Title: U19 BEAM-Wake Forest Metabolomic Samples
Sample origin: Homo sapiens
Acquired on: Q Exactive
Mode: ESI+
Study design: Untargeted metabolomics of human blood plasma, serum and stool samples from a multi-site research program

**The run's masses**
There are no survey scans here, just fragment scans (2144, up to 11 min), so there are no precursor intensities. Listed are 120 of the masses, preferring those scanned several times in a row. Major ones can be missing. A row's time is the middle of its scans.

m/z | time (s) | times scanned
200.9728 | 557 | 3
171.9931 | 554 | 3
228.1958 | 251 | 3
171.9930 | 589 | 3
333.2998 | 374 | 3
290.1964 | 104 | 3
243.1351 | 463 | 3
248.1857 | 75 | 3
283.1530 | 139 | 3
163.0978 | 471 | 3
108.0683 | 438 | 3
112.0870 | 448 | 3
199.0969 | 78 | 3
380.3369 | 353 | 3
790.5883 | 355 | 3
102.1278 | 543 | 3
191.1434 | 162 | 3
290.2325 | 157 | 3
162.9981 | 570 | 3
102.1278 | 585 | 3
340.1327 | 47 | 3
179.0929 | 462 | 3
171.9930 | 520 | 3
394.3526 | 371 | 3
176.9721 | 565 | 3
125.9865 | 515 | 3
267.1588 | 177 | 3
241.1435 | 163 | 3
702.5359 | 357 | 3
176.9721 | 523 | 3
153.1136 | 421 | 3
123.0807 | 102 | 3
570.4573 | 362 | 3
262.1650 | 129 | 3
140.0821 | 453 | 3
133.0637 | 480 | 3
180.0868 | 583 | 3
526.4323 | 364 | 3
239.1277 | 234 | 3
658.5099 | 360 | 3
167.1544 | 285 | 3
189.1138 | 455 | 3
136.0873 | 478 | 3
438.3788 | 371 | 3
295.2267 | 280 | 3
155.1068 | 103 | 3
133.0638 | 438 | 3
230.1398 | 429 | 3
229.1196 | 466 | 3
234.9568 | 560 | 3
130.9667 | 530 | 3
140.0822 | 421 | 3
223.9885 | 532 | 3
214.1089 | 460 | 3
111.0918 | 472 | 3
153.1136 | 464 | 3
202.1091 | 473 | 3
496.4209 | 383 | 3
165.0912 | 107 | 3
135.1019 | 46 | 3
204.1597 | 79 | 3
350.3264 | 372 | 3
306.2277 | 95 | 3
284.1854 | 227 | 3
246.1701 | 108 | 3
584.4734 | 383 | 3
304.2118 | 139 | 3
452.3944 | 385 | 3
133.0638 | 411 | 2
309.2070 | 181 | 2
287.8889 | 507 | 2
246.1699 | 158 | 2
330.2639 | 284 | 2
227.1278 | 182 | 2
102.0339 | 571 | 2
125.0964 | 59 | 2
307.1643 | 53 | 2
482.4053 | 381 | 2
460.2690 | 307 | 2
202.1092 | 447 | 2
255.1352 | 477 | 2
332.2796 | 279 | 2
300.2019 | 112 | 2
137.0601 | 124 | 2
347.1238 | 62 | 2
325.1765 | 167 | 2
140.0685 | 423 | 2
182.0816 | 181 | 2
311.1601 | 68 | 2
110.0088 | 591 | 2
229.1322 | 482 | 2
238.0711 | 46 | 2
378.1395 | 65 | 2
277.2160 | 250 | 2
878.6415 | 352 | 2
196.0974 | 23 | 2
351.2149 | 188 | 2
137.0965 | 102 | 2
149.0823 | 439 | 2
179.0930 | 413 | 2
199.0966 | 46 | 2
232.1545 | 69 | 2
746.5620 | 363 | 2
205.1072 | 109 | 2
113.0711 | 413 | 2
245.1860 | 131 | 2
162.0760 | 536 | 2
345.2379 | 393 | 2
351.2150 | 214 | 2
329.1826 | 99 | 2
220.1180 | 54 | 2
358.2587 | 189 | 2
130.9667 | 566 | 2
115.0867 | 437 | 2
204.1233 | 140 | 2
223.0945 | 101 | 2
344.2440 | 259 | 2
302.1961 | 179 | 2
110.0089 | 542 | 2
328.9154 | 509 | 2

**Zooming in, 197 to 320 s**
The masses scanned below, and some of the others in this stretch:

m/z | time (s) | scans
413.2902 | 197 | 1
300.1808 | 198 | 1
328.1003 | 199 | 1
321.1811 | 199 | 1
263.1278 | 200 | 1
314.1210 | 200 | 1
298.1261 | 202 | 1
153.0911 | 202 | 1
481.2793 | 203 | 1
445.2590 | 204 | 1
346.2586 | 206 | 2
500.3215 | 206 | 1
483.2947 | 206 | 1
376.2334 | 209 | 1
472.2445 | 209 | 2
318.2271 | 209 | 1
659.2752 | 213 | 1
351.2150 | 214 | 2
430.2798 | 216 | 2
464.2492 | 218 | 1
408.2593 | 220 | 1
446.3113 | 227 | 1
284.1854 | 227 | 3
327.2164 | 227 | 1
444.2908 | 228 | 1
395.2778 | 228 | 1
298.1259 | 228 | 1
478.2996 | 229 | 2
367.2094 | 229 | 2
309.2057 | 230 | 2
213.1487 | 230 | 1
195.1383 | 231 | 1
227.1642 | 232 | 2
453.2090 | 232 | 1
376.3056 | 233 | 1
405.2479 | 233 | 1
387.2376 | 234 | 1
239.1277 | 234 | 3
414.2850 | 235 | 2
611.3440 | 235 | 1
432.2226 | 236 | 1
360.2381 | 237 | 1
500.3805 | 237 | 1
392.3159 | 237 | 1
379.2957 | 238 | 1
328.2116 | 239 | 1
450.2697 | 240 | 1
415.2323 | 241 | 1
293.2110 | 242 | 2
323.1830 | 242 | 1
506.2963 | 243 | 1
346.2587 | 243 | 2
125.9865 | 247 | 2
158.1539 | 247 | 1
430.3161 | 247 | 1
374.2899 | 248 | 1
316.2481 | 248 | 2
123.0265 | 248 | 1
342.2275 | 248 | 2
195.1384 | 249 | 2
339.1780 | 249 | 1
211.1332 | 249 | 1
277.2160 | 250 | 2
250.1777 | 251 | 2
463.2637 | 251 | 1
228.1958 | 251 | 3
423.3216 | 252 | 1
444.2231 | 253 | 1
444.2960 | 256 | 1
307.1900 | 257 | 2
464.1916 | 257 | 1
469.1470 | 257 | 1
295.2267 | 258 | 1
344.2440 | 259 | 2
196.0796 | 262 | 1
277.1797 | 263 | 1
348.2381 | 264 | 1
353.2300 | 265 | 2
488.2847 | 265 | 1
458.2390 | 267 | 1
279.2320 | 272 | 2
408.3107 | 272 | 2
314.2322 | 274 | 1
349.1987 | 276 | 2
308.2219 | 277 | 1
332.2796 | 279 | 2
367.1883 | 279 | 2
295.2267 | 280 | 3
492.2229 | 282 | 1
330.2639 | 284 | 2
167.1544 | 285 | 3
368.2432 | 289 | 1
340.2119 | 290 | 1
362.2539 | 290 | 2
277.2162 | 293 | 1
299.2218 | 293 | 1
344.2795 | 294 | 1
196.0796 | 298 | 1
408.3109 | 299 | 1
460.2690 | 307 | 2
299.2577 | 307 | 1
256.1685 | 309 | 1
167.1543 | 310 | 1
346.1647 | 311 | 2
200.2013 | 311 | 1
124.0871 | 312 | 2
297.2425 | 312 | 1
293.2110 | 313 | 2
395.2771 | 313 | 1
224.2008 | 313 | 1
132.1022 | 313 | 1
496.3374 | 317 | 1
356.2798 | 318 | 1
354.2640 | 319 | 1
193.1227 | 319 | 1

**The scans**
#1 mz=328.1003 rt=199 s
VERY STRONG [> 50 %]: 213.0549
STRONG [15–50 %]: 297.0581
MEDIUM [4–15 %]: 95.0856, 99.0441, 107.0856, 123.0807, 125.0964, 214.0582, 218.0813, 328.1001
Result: Formula candidates: C18H18NO3S+ 0.76. The first would be C18H17NO3S as [M+H]+. Assuming C18H18NO3S+: assigned product ions: 297.0581 C17H13O3S+, 218.0813 C12H12NO3+, 213.0549 C13H9O3+, 125.0964 C8H13O+, 123.0807 C8H11O+, 107.0856 C8H11+, 99.0441 C5H7O2+, 95.0856 C7H11+. Neutral losses: CH5N to 297.0581.

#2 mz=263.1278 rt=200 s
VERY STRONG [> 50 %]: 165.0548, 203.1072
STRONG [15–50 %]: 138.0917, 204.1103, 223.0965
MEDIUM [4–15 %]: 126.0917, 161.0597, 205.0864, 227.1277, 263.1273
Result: The ion is C15H19O4+. Confidence 1.00.
Fragment ions: 161.0597 C10H9O2+; 165.0548 C9H9O3+ loss of C6H10O; 203.1072 C13H15O2+ loss of C2H4O2; 205.0864 C12H13O3+ loss of C3H6O; 223.0965 C12H15O4+ loss of C3H4; 263.1273 C15H19O4+ (precursor)

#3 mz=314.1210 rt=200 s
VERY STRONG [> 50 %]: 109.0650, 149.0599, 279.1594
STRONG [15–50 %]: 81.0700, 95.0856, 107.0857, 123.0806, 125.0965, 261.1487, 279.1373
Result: Fragments with one fitting formula: 125.0965 C8H13O+, 123.0806 C8H11O+, 109.0650 C7H9O+, 107.0857 C8H11+, 95.0856 C7H11+, 81.0700 C6H9+.

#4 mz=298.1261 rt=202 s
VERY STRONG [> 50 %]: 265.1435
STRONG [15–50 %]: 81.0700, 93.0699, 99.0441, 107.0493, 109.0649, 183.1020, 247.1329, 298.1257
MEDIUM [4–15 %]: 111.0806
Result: Fragments with one fitting formula: 111.0806 C7H11O+, 109.0649 C7H9O+, 107.0493 C7H7O+, 99.0441 C5H7O2+, 93.0699 C7H9+, 81.0700 C6H9+.

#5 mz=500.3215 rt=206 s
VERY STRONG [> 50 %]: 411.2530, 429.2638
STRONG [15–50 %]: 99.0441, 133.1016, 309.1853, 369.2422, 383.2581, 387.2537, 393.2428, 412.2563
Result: C26H46NO8+; most likely C26H42O8 as [M+NH4]+. No structure assigned. Confidence 0.80.
Fragment ions: 99.0441 C5H7O2+; 133.1016 C10H13+; 369.2422 C24H33O3+; 383.2581 C25H35O3+; 387.2537 C24H35O4+; 411.2530 C26H35O4+; 429.2638 C26H37O5+

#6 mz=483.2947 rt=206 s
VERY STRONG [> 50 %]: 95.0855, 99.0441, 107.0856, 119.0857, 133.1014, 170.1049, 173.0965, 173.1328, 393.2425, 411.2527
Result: Appears at about the same time as scan 5, and the two masses fit one molecule, C26H42O8, as [M+NH4]+ there and [M+H]+ here. So this ion is probably C26H43O8+.
Fragment ions: 95.0855 C7H11+; 99.0441 C5H7O2+; 107.0856 C8H11+; 119.0857 C9H11+; 133.1014 C10H13+; 173.0965 C12H13O+; 173.1328 C13H17+; 393.2425 C26H33O3+; 411.2527 C26H35O4+

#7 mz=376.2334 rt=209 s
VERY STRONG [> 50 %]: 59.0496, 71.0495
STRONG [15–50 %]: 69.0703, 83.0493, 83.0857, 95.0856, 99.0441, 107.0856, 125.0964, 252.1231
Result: C18H34NO7+; most likely C18H30O7 as [M+NH4]+. No structure assigned. Confidence 0.95.
Fragment ions: 59.0496 C3H7O+; 69.0703 C5H9+; 71.0495 C4H7O+; 83.0493 C5H7O+; 83.0857 C6H11+; 95.0856 C7H11+; 99.0441 C5H7O2+; 107.0856 C8H11+; 125.0964 C8H13O+

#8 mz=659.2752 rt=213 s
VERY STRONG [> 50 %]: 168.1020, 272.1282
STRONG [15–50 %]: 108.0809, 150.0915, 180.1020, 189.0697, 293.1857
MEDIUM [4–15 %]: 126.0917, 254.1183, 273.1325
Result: Fragments with one fitting formula: 168.1020 C9H14NO2+, 150.0915 C9H12NO+, 126.0917 C7H12NO+, 108.0809 C7H10N+.

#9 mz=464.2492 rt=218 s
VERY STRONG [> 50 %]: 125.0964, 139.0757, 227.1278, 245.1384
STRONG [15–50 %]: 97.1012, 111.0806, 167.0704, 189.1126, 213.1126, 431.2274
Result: The ion is C21H38NO10+. Confidence 0.99.
Fragment ions: 97.1012 C7H13+; 111.0806 C7H11O+; 125.0964 C8H13O+; 139.0757 C8H11O2+; 167.0704 C9H11O3+; 189.1126 C9H17O4+; 213.1126 C11H17O4+; 227.1278 C12H19O4+; 245.1384 C12H21O5+

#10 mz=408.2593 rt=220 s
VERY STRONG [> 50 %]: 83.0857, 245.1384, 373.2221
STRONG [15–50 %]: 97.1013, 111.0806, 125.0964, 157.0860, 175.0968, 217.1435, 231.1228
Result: C19H38NO8+; most likely C19H34O8 as [M+NH4]+. No structure assigned. Confidence 0.99.
Fragment ions: 83.0857 C6H11+; 97.1013 C7H13+; 111.0806 C7H11O+; 125.0964 C8H13O+; 157.0860 C8H13O3+; 175.0968 C8H15O4+; 217.1435 C11H21O4+; 231.1228 C11H19O5+; 245.1384 C12H21O5+; 373.2221 C19H33O7+ loss of H2O + NH3

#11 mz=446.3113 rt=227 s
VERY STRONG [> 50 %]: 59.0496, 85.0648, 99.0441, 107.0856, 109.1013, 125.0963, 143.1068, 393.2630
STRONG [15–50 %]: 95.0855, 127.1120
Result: The ion is C23H44NO7+. Confidence 0.92.
Fragment ions: 59.0496 C3H7O+; 85.0648 C5H9O+; 95.0855 C7H11+; 99.0441 C5H7O2+; 107.0856 C8H11+; 109.1013 C8H13+; 125.0963 C8H13O+; 127.1120 C8H15O+; 143.1068 C8H15O2+; 393.2630 C23H37O5+ loss of 2 H2O + NH3

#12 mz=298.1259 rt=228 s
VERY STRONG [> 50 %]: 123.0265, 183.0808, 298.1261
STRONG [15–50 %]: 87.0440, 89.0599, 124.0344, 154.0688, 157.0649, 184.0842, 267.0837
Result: Duloxetine, CNCCC(Oc1cccc2ccccc12)c1cccs1; C18H19NOS, [M+H]+. No standard was run. Confidence 0.90. Class: Naphthalenes.
Fragment ions: 123.0265 C7H7S+; 124.0344 C7H8S+•; 154.0688 C8H12NS+; 157.0649 C11H9O+; 183.0808 C13H11O+; 267.0837 C17H15OS+ loss of CH5N; 298.1261 C18H20NOS+ (precursor)
Structure candidates for C18H19NOS [M+H]+, most likely first: Duloxetine, CNCCC(Oc1cccc2ccccc12)c1cccs1: 0.90; not listed: 0.10

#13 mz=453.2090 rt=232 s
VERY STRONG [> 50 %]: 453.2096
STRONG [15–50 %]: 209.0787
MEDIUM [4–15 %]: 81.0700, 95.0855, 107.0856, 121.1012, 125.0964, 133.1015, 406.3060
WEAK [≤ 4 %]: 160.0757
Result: Best ion formula, uncertain: C21H34NaO9+. Confidence 0.57.
Fragment ions: 81.0700 C6H9+; 95.0855 C7H11+; 107.0856 C8H11+; 121.1012 C9H13+; 125.0964 C8H13O+; 133.1015 C10H13+; 209.0787 C9H14NaO4+; 453.2096 C21H34NaO9+ (precursor)

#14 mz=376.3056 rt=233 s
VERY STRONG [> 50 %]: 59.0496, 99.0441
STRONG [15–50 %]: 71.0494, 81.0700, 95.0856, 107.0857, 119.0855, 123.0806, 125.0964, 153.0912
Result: C20H42NO5+; most likely C20H38O5 as [M+NH4]+. No structure assigned. Confidence 0.81.
Fragment ions: 59.0496 C3H7O+; 71.0494 C4H7O+; 81.0700 C6H9+; 95.0856 C7H11+; 99.0441 C5H7O2+; 107.0857 C8H11+; 119.0855 C9H11+; 123.0806 C8H11O+; 125.0964 C8H13O+; 153.0912 C9H13O2+

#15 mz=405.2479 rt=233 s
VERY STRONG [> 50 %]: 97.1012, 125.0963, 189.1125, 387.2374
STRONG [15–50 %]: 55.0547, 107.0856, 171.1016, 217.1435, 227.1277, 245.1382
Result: Best ion formula, uncertain: C20H37O8+.
Fragment ions: 55.0547 C4H7+; 97.1012 C7H13+; 107.0856 C8H11+; 125.0963 C8H13O+; 171.1016 C9H15O3+; 189.1125 C9H17O4+; 217.1435 C11H21O4+; 227.1277 C12H19O4+; 245.1382 C12H21O5+; 387.2374 C20H35O7+ loss of H2O

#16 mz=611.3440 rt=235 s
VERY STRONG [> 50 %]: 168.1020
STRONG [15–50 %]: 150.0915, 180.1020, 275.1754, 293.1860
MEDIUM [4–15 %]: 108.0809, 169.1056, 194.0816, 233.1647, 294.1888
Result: Best ion formula, uncertain: C33H47N4O7+. Confidence 0.85.
Fragment ions: 108.0809 C7H10N+; 150.0915 C9H12NO+; 168.1020 C9H14NO2+; 180.1020 C10H14NO2+; 194.0816 C10H12NO3+; 233.1647 C14H21N2O+; 275.1754 C16H23N2O2+; 293.1860 C16H25N2O3+

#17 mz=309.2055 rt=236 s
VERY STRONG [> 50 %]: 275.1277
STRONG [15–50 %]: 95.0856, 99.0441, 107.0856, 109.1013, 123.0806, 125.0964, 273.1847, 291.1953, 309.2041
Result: The ion is C18H29O4+. A better scan would help confirm this. Confidence 0.97.
Fragment ions: 95.0856 C7H11+; 99.0441 C5H7O2+; 107.0856 C8H11+; 109.1013 C8H13+; 123.0806 C8H11O+; 125.0964 C8H13O+; 273.1847 C18H25O2+ loss of 2 H2O; 291.1953 C18H27O3+ loss of H2O; 309.2041 C18H29O4+ (precursor)

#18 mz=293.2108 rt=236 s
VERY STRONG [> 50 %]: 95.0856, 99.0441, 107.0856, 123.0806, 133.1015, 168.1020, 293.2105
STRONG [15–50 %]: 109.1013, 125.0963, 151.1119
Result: The ion is C18H29O3+. Confidence 1.00.
Fragment ions: 95.0856 C7H11+; 99.0441 C5H7O2+; 107.0856 C8H11+; 109.1013 C8H13+; 123.0806 C8H11O+; 125.0963 C8H13O+; 133.1015 C10H13+; 151.1119 C10H15O+; 293.2105 C18H29O3+ (precursor)

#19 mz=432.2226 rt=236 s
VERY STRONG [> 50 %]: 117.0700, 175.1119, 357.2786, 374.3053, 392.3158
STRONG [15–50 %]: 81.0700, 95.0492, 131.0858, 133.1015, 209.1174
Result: C20H34NO9+; most likely C20H30O9 as [M+NH4]+. No structure assigned. A better scan would help confirm this. Confidence 0.91.
Fragment ions: 81.0700 C6H9+; 95.0492 C6H7O+; 117.0700 C9H9+; 131.0858 C10H11+; 133.1015 C10H13+; 175.1119 C12H15O+; 209.1174 C12H17O3+

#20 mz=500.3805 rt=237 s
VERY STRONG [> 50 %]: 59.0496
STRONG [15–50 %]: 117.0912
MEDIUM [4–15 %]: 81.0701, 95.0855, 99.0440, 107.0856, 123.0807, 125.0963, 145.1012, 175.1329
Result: [M+NH4]+ of C24H50O9; best candidate, uncertain: PPG (8), CC(O)COC(C)COC(C)COC(C)COC(C)COC(C)COC(C)COC(C)CO. Confidence 0.57.
Fragment ions: 59.0496 C3H7O+; 81.0701 C6H9+; 95.0855 C7H11+; 99.0440 C5H7O2+; 107.0856 C8H11+; 117.0912 C6H13O2+; 123.0807 C8H11O+; 125.0963 C8H13O+; 145.1012 C11H13+; 175.1329 C9H19O3+
Structure candidates for C24H50O9 [M+NH4]+, most likely first: PPG (8), CC(O)COC(C)COC(C)COC(C)COC(C)COC(C)COC(C)COC(C)CO: 0.57; CC(O)COC(C)COC(C)COC(C)COCC(C)OCC(C)OCC(C)OCC(C)O: 0.08; not listed: 0.35

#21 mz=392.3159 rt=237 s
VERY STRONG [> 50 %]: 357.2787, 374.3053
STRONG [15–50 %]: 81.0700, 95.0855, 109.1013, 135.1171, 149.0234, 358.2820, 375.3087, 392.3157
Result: Tentatively CC(CCC(=O)O)C1CCC2C3C(O)CC4CC(N)CCC4(C)C3CCC12C or a related isomer (C24H41NO3, [M+H]+). Confidence 0.51.
Fragment ions: 81.0700 C6H9+; 95.0855 C7H11+; 109.1013 C8H13+; 135.1171 C10H15+; 149.0234 C8H5O3+; 357.2787 C24H37O2+ loss of H2O + NH3; 374.3053 C24H40NO2+ loss of H2O; 392.3157 C24H42NO3+ (precursor)
Structure candidates for C24H41NO3 [M+H]+, most likely first: CC(CCC(=O)O)C1CCC2C3C(O)CC4CC(N)CCC4(C)C3CCC12C: 0.12; CC(CCC(=O)O)C1CCC2C3CCC4CC(N)CCC4(C)C3CC(O)C12C: 0.08; not listed: 0.80

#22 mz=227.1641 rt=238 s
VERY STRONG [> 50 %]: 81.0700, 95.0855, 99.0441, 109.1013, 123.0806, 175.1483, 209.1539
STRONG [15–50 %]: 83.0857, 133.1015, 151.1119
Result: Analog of Walleminone (C=C1CC(O)C(O)C(C)C(=O)CC2C1CC2(C)C); mass difference -26.0157, -C2H2. Likely C13H22O3, observed as [M+H]+. The link is tentative.
Fragment ions: 81.0700 C6H9+; 83.0857 C6H11+; 95.0855 C7H11+; 99.0441 C5H7O2+; 109.1013 C8H13+; 123.0806 C8H11O+; 133.1015 C10H13+; 151.1119 C10H15O+ loss of C3H8O2; 209.1539 C13H21O2+ loss of H2O

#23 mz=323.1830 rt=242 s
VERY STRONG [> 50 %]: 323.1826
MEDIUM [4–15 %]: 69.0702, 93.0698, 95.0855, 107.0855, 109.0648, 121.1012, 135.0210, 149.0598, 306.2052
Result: C16H28NaO5+; most likely C16H28O5 as [M+Na]+. No structure assigned. This ion alone may not settle the call. Confidence 0.91.
Fragment ions: 69.0702 C5H9+; 93.0698 C7H9+; 95.0855 C7H11+; 107.0855 C8H11+; 109.0648 C7H9O+; 121.1012 C9H13+; 149.0598 C9H9O2+; 323.1826 C16H28NaO5+ (precursor)

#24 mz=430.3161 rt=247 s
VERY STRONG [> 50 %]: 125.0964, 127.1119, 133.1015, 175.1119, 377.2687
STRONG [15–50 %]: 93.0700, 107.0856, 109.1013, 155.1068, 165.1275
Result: The ion is C23H44NO6+. Confidence 0.96.
Fragment ions: 93.0700 C7H9+; 107.0856 C8H11+; 109.1013 C8H13+; 125.0964 C8H13O+; 127.1119 C8H15O+; 133.1015 C10H13+; 155.1068 C9H15O2+; 165.1275 C11H17O+; 175.1119 C12H15O+; 377.2687 C23H37O4+ loss of 2 H2O + NH3

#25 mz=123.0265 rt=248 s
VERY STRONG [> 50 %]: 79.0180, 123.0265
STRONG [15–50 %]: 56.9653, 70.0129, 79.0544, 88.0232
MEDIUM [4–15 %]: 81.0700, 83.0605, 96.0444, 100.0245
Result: No confident match or formula.

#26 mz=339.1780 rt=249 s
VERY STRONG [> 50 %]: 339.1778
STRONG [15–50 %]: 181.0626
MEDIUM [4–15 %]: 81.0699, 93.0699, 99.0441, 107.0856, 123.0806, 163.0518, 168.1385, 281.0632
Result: C16H28NaO6+; most likely C16H28O6 as [M+Na]+. No structure assigned. This ion alone may not settle the call. Confidence 0.92.
Fragment ions: 81.0699 C6H9+; 93.0699 C7H9+; 99.0441 C5H7O2+; 107.0856 C8H11+; 123.0806 C8H11O+; 339.1778 C16H28NaO6+ (precursor)

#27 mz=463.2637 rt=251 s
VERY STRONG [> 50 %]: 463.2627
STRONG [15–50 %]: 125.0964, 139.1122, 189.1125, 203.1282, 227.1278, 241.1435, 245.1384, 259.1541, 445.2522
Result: Formula candidates: C21H39N2O9+ 0.25. Fragments with one fitting formula: 139.1122 C9H15O+, 125.0964 C8H13O+.

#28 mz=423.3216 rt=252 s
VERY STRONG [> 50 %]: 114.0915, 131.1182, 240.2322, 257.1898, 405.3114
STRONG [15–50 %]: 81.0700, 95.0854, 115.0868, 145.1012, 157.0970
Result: C24H43N2O4+; most likely C24H42N2O4 as [M+H]+. No structure assigned. Confidence 0.84.
Fragment ions: 81.0700 C6H9+; 95.0854 C7H11+; 114.0915 C6H12NO+; 115.0868 C5H11N2O+; 131.1182 C6H15N2O+; 145.1012 C11H13+; 157.0970 C7H13N2O2+; 240.2322 C15H30NO+; 405.3114 C24H41N2O3+ loss of H2O

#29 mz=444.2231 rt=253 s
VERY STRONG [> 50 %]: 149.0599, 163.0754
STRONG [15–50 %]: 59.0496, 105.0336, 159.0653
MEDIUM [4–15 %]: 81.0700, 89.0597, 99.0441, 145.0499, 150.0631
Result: C21H34NO9+; most likely C21H30O9 as [M+NH4]+. No structure assigned. Confidence 0.93. Class: Benzene and substituted derivatives.
Fragment ions: 59.0496 C3H7O+; 81.0700 C6H9+; 89.0597 C4H9O2+; 99.0441 C5H7O2+; 105.0336 C7H5O+; 145.0499 C6H9O4+; 149.0599 C9H9O2+; 159.0653 C7H11O4+; 163.0754 C10H11O2+

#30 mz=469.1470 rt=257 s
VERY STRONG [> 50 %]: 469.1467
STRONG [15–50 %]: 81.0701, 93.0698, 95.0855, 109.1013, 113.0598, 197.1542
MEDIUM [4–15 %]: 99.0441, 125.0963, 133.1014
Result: C23H26NaO9+; most likely C23H26O9 as [M+Na]+. No structure assigned. This ion alone may not settle the call. Confidence 0.93.
Fragment ions: 81.0701 C6H9+; 93.0698 C7H9+; 95.0855 C7H11+; 99.0441 C5H7O2+; 109.1013 C8H13+; 113.0598 C6H9O2+; 125.0963 C8H13O+; 133.1014 C10H13+; 197.1542 C12H21O2+; 469.1467 C23H26NaO9+ (precursor)

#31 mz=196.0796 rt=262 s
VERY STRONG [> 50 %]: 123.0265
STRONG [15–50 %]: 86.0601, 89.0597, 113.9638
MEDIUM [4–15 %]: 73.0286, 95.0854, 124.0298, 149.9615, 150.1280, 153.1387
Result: Formula candidates: C10H14NOS+ 0.09. Fragments with one fitting formula: 95.0854 C7H11+, 89.0597 C4H9O2+, 86.0601 C4H8NO+. Possible markers: 89.0597 (polyethylene glycol unit).

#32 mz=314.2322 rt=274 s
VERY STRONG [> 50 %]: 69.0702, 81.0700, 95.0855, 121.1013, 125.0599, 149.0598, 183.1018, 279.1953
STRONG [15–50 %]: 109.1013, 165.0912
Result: Best ion formula, uncertain: C17H32NO4+. Confidence 0.71.
Fragment ions: 69.0702 C5H9+; 81.0700 C6H9+; 95.0855 C7H11+; 109.1013 C8H13+; 121.1013 C9H13+; 125.0599 C7H9O2+; 149.0598 C9H9O2+; 165.0912 C10H13O2+; 183.1018 C10H15O3+; 279.1953 C17H27O3+ loss of H2O + NH3

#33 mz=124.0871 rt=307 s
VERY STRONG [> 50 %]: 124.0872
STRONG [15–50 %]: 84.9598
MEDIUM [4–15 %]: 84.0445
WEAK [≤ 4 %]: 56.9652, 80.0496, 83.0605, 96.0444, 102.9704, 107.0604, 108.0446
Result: Best ion formula, uncertain: C6H10N3+. This spectrum alone may not be enough to confirm it.

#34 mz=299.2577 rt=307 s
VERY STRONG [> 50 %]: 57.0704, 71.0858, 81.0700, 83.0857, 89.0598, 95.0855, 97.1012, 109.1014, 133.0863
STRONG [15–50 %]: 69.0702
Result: C18H35O3+; most likely C18H34O3 as [M+H]+. No structure assigned. Confidence 0.82. Class: Fatty Acyls.
Fragment ions: 57.0704 C4H9+; 69.0702 C5H9+; 71.0858 C5H11+; 81.0700 C6H9+; 83.0857 C6H11+; 95.0855 C7H11+; 97.1012 C7H13+; 109.1014 C8H13+

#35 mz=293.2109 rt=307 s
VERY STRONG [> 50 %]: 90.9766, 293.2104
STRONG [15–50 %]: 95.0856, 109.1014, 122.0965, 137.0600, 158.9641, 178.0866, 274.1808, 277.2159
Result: The ion is C18H29O3+. Confidence 0.98.
Fragment ions: 95.0856 C7H11+; 109.1014 C8H13+; 137.0600 C8H9O2+; 293.2104 C18H29O3+ (precursor)

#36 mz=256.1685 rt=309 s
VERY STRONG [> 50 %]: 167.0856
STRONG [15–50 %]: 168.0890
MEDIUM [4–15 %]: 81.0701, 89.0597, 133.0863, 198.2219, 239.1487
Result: Unassigned.

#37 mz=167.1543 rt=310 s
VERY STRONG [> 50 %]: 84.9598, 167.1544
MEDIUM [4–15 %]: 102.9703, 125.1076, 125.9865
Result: Best ion formula, uncertain: C10H19N2+. This spectrum alone may not be enough to confirm it. Some main peaks are unassigned, so the spectrum may be mixed.

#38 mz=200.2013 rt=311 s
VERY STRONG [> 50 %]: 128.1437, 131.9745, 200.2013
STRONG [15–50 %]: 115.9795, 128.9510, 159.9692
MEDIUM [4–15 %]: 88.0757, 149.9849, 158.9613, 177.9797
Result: The ion is C12H26NO+. A better scan would help confirm this. Some main peaks are unassigned, so the spectrum may be mixed.

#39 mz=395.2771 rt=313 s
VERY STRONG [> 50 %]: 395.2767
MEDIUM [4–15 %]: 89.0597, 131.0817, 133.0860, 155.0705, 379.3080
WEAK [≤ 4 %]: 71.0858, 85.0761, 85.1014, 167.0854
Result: Fragments with one fitting formula: 155.0705 C8H11O3+, 133.0860 C6H13O3+, 131.0817 C5H11N2O2+, 89.0597 C4H9O2+, 85.1014 C6H13+, 85.0761 C4H9N2+, 71.0858 C5H11+. Possible markers: 133.0860 (polyethylene glycol unit), 89.0597 (polyethylene glycol unit).

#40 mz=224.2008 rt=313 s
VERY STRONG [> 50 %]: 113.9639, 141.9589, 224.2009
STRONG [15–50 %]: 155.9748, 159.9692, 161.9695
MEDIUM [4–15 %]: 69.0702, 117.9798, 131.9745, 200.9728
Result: The ion is C14H26NO+. Some main peaks are unassigned, so the spectrum may be mixed.

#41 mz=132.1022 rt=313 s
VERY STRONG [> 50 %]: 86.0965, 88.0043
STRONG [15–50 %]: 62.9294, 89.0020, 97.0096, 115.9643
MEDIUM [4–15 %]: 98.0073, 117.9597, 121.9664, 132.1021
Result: C6H14NO2+; most likely C6H13NO2 as [M+H]+. No structure assigned. Some main peaks are unassigned, so the spectrum may be mixed.

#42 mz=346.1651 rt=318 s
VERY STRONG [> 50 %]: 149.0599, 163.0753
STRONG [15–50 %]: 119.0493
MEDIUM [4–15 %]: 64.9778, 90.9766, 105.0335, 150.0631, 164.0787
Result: Tentatively 2-(2-benzoyloxyethoxy)ethyl 4-methylbenzoate, Cc1ccc(C(=O)OCCOCCOC(=O)c2ccccc2)cc1 or a related isomer (C19H20O5, [M+NH4]+). Confidence 0.51. Class: Benzene and substituted derivatives.
Fragment ions: 105.0335 C7H5O+; 119.0493 C8H7O+; 149.0599 C9H9O2+; 163.0753 C10H11O2+
Structure candidates for C19H20O5 [M+NH4]+, most likely first: 2-(2-benzoyloxyethoxy)ethyl 4-methylbenzoate, Cc1ccc(C(=O)OCCOCCOC(=O)c2ccccc2)cc1: 0.39; Cc1cccc(C(=O)OCCOCCOC(=O)c2ccccc2)c1 (in silico): 0.04; not listed: 0.57

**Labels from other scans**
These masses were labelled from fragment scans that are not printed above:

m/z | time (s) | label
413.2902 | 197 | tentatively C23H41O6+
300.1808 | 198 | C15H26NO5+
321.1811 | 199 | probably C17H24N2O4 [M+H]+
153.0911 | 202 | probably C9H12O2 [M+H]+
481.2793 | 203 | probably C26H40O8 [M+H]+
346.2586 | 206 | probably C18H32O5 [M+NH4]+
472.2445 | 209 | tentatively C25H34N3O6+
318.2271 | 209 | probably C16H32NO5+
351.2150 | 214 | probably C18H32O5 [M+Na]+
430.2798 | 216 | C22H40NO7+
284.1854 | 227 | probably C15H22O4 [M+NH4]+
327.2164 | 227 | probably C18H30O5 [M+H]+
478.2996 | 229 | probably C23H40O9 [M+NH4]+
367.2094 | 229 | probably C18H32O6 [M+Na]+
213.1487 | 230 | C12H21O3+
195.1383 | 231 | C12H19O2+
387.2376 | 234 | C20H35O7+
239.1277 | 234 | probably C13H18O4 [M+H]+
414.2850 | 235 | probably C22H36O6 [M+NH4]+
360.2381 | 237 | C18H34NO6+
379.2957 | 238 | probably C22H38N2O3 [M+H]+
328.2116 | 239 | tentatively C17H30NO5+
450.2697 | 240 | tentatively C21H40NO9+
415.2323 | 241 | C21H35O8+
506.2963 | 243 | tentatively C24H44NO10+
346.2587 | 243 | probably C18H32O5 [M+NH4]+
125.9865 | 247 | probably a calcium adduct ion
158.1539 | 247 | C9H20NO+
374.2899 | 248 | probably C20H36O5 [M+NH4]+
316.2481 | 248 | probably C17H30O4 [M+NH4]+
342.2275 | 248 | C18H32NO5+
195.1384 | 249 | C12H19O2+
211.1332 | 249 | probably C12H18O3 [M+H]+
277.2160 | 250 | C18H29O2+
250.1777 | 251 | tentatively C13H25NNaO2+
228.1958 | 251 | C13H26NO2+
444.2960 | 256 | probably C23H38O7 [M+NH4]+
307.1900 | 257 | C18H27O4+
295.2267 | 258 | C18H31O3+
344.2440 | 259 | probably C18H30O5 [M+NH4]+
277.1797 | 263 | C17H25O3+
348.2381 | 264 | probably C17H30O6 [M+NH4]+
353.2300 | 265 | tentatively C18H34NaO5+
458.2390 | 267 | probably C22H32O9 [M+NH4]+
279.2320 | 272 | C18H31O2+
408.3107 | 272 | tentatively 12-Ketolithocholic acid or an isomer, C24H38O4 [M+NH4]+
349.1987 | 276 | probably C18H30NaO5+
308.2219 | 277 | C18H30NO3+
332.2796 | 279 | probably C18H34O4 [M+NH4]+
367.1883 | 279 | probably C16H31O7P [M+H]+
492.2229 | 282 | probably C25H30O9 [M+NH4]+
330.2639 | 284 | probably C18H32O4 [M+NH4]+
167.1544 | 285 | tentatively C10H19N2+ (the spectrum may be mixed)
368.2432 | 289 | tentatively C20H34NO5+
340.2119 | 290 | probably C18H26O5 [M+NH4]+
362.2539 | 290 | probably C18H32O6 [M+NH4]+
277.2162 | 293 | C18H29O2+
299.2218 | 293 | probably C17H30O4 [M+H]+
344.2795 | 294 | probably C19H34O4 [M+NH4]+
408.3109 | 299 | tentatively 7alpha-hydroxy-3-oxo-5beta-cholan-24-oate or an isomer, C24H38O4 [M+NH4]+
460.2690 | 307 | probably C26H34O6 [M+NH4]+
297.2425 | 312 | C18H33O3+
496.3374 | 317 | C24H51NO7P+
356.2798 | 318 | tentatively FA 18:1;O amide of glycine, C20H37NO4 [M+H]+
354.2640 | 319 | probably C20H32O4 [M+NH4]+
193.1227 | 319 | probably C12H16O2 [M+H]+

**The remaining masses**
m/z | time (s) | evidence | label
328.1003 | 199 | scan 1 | unassigned
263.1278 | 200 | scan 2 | C15H19O4+
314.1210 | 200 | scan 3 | unassigned
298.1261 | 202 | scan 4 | unassigned
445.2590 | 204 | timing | probably [M+H-2H2O]+ of the molecule that gives 481.2793 (C26H40O8)
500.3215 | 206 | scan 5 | probably C26H42O8 [M+NH4]+
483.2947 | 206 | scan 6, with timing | probably [M+H]+ of the molecule that gives 500.3215 (C26H42O8)
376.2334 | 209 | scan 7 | probably C18H30O7 [M+NH4]+
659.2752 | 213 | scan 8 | unassigned
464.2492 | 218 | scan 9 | C21H38NO10+
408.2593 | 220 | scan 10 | probably C19H34O8 [M+NH4]+
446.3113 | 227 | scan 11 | C23H44NO7+
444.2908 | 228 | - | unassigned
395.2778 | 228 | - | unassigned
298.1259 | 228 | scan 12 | Duloxetine, C18H19NOS [M+H]+
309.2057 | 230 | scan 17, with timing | probably [M+H-H2O]+ of the molecule that gives 327.2164 (C18H30O5)
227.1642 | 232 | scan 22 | probably C13H22O3 [M+H]+
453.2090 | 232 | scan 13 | tentatively C21H34NaO9+
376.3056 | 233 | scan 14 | probably C20H38O5 [M+NH4]+
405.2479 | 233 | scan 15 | tentatively C20H37O8+
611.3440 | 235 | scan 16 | tentatively C33H47N4O7+
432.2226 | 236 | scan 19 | probably C20H30O9 [M+NH4]+
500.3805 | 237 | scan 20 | tentatively PPG (8), C24H50O9 [M+NH4]+, usually a lab contaminant
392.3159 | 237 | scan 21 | tentatively CC(CCC(=O)O)C1CCC2C3C(O)CC4CC(N)CCC4(C)C3CCC12C or an isomer, C24H41NO3 [M+H]+
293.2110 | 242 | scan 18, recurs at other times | C18H29O3+ (perhaps background, or a peak's tail)
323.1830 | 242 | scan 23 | probably C16H28O5 [M+Na]+
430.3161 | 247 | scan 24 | C23H44NO6+
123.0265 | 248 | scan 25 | unassigned
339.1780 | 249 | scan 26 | probably C16H28O6 [M+Na]+
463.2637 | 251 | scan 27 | unassigned
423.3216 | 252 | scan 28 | probably C24H42N2O4 [M+H]+
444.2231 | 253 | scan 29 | probably C21H30O9 [M+NH4]+
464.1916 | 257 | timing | probably [M+NH4]+ of the molecule that gives 469.1470 (C23H26O9)
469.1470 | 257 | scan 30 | probably C23H26O9 [M+Na]+
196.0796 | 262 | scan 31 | unassigned
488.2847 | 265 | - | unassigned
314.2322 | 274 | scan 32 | tentatively C17H32NO4+
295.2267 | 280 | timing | probably [M+H-H2O]+ of the molecule that gives 330.2639 (C18H32O4)
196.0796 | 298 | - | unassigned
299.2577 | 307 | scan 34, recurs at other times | probably C18H34O3 [M+H]+ (perhaps background, or a peak's tail)
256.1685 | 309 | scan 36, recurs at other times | unassigned (perhaps background, or a peak's tail)
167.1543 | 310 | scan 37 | tentatively C10H19N2+ (the spectrum may be mixed)
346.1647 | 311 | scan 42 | tentatively 2-(2-benzoyloxyethoxy)ethyl 4-methylbenzoate or an isomer, C19H20O5 [M+NH4]+, usually a lab contaminant
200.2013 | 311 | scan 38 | probably C12H26NO+ (the spectrum may be mixed)
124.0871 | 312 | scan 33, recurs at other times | tentatively C6H10N3+ (perhaps background, or a peak's tail)
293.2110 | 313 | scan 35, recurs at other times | C18H29O3+ (perhaps background, or a peak's tail)
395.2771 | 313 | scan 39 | unassigned
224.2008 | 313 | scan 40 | probably C14H26NO+ (the spectrum may be mixed)
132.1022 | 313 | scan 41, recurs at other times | probably C6H13NO2 [M+H]+ (the spectrum may be mixed) (perhaps background, or a peak's tail)

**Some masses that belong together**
- At 203 s, 2 masses probably come from one molecule, C26H40O8: 481.2793 [M+H]+ and 445.2590 [M+H-2H2O]+.
- At 206 s, 2 masses probably come from one molecule, C26H42O8: 500.3215 [M+NH4]+ and 483.2947 [M+H]+.
- At 227 s, 2 masses probably come from one molecule, C18H30O5: 327.2164 [M+H]+ and 309.2057 [M+H-H2O]+.
- At 257 s, 2 masses probably come from one molecule, C23H26O9: 469.1470 [M+Na]+ and 464.1916 [M+NH4]+.
- At 284 s, 2 masses probably come from one molecule, C18H32O4: 330.2639 [M+NH4]+ and 295.2267 [M+H-H2O]+.